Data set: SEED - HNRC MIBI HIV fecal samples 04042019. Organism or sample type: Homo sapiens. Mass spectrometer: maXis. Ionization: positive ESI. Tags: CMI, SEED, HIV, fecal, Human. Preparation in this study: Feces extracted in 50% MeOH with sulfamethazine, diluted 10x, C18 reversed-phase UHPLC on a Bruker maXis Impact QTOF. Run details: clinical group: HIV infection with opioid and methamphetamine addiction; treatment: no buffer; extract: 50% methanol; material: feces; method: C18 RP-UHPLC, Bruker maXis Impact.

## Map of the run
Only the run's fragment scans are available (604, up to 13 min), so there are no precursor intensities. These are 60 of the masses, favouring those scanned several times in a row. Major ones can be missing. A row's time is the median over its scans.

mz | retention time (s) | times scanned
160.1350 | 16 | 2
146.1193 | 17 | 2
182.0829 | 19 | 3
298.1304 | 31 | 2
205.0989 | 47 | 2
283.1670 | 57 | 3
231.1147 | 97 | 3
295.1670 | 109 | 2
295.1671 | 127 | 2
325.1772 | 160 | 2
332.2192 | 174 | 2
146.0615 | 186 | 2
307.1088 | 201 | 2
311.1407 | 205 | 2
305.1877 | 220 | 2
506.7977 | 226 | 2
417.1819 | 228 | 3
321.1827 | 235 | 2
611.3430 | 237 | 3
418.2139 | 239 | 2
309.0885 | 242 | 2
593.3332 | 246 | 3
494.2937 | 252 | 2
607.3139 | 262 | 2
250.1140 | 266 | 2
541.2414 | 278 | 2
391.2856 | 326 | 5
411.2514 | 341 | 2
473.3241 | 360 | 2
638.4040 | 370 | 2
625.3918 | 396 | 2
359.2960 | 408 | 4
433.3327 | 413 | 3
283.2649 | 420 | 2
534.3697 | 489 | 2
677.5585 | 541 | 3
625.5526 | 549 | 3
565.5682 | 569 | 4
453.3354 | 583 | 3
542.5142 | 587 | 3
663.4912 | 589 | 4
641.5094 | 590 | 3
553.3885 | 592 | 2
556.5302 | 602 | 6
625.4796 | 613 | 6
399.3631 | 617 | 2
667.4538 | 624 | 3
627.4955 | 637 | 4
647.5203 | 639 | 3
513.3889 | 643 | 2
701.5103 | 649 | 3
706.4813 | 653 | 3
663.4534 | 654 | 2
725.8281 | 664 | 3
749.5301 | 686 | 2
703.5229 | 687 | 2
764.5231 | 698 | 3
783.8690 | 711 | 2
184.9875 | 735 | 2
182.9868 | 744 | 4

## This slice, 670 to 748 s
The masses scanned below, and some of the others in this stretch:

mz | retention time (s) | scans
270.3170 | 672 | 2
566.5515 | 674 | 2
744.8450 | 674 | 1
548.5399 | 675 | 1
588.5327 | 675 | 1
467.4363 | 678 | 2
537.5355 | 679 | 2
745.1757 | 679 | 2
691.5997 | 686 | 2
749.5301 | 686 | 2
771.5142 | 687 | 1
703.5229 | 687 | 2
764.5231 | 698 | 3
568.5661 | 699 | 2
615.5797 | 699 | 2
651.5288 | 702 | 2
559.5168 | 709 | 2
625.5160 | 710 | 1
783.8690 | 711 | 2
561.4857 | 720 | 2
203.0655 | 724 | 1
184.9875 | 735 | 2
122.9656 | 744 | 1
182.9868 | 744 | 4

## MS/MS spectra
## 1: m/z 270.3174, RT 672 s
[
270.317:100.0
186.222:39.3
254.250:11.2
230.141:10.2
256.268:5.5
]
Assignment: Ion formula probably C18H40N+. Estimated probability 0.90.
Assigned peaks:
m/z 270.317 C18H40N+ precursor
m/z 186.222 C12H28N+

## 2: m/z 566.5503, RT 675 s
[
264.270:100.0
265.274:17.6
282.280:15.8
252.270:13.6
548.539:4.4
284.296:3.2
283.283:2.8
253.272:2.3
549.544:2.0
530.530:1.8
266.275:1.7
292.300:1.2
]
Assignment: Level 3: Cer 18:1;O2/18:0 | C36H71NO3 | [M+H]+.
Assigned peaks:
m/z 282.280 C18H36NO+
m/z 264.270 C18H34N+
m/z 252.270 C17H34N+

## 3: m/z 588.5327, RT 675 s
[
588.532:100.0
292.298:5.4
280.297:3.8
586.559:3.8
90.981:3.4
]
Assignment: Comes out with scan 2, and the two masses fit one molecule, C36H71NO3, as [M+H]+ there and [M+Na]+ here. A weak lead: Cer 36:1;O2, C36H71NO3, [M+Na]+. Another ion of the same compound would help confirm this. Estimated probability 0.62.
Assigned peaks:
m/z 588.532 C36H71NNaO3+ precursor
m/z 292.298 C18H39NNa+

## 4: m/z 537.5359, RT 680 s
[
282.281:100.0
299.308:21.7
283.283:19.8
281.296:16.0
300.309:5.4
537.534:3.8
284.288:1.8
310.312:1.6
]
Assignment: Tentatively N-[2-(hexadecanoylamino)ethyl]hexadecanamide, CCCCCCCCCCCCCCCC(=O)NCCNC(=O)CCCCCCCCCCCCCCC or a related isomer (C34H68N2O2, [M+H]+). Estimated probability 0.68. Likely class: Fatty Acyls.
Assigned peaks:
m/z 537.534 C34H69N2O2+ precursor
m/z 299.308 C18H39N2O+
m/z 282.281 C18H36NO+
m/z 281.296 C18H37N2+

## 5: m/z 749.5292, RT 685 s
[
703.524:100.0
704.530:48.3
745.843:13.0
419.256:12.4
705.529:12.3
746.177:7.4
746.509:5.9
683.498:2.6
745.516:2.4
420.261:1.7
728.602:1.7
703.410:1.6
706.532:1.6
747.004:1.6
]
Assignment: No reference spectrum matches. Candidate ion formulas, none certain: C42H73N2O9+ 0.16. Losses from the precursor: CH2O2 to 703.524.

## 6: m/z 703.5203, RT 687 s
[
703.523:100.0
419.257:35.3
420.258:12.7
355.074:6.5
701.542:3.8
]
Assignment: Ion formula probably C39H72N2NaO7+. Estimated probability 0.73.
Assigned peaks:
m/z 703.523 C39H72N2NaO7+ precursor
m/z 419.257 C21H36N2NaO5+

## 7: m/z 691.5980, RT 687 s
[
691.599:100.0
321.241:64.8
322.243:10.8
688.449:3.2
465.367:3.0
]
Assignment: Ion C45H80NaO3+, likely [M+Na]+ of C45H80O3; structure open. Estimated probability 0.73. Likely class: Steroids and steroid derivatives.
Ranked candidates for C45H80O3 [M+Na]+:
0.12 CCCCCCC(O)CC=CCCCCCCCC(=O)OC1CCC2(C)C(CCC3C2CCC2(C)C(C(C)CCCC(C)C)CCC32)C1 (in silico)
0.04 CCCCCCC(CCCCCCCCCCC(=O)O)OC1CCC2(C)C(=CCC3C2CCC2(C)C(C(C)CCCC(C)C)CCC32)C1
0.03 CCCCCCC(O)CC=CCCCCCCCC(=O)OCC(C)CCCC(C)C1CCC2C3CCC4CCCCC4(C)C3CCC12C (in silico)
0.81 not listed
Assigned peaks:
m/z 691.599 C45H80NaO3+ precursor
m/z 321.241 C18H34NaO3+

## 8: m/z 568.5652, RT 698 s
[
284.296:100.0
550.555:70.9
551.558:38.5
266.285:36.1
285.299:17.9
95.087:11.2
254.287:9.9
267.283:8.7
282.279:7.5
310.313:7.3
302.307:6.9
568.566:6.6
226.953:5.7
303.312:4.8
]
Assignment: Likely the lipid Cer 36:0;O2 (C36H73NO3, [M+H]+). Estimated probability 0.89.
Assigned peaks:
m/z 568.566 C36H74NO3+ precursor
m/z 310.313 C20H40NO+
m/z 302.307 C18H40NO2+
m/z 284.296 C18H38NO+
m/z 282.279 C18H36NO+
m/z 266.285 C18H36N+
m/z 254.287 C17H36N+
m/z 95.087 C7H11+

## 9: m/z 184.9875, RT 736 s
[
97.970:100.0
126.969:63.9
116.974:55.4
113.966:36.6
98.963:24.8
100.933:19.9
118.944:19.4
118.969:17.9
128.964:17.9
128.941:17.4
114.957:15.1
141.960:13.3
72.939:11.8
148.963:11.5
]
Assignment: Reads as inorganic or metal-containing ion. Estimated probability 0.80.

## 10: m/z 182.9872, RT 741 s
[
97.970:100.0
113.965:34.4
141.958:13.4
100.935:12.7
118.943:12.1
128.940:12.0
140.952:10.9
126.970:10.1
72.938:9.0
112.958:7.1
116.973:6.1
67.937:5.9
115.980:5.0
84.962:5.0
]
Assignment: Reads as inorganic or metal-containing ion. Estimated probability 0.80.

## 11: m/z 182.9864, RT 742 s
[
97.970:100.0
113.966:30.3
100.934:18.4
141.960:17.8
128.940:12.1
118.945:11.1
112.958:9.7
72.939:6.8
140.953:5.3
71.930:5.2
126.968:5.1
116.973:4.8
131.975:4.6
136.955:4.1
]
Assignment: Reads as inorganic or metal-containing ion. Estimated probability 0.80.

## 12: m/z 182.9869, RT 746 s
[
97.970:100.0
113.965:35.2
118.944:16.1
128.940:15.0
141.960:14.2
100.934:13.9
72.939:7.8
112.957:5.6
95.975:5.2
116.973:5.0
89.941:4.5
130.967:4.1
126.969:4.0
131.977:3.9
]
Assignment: Reads as inorganic or metal-containing ion. Estimated probability 0.80.

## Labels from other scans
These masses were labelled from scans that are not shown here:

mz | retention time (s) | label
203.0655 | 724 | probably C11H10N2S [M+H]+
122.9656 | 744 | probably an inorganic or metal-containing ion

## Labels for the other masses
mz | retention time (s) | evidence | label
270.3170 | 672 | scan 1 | tentatively C18H40N+
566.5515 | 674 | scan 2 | Cer 18:1;O2/18:0, C36H71NO3 [M+H]+
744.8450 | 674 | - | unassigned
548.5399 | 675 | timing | probably [M+H-H2O]+ of the molecule that gives 566.5515 (Cer 18:1;O2/18:0)
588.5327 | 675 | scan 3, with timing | probably [M+Na]+ of the molecule that gives 566.5515 (Cer 18:1;O2/18:0)
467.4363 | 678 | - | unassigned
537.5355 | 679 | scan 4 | tentatively N-[2-(hexadecanoylamino)ethyl]hexadecanamide or an isomer, C34H68N2O2 [M+H]+, usually a lab contaminant
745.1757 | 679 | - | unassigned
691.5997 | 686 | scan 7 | probably C45H80O3 [M+Na]+
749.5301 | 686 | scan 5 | unassigned
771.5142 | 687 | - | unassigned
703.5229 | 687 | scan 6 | tentatively C39H72N2NaO7+
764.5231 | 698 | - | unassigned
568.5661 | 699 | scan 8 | likely Cer 36:0;O2, C36H73NO3 [M+H]+
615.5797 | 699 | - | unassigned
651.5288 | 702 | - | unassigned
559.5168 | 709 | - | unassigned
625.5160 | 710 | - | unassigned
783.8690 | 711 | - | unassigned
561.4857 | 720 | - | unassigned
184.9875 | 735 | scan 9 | probably an inorganic or metal-containing ion
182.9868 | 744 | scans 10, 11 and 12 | probably an inorganic or metal-containing ion

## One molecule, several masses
- At 674 s, 3 masses probably come from one molecule, Cer 18:1;O2/18:0 (C36H71NO3): 566.5515 [M+H]+, 588.5327 [M+Na]+ and 548.5399 [M+H-H2O]+.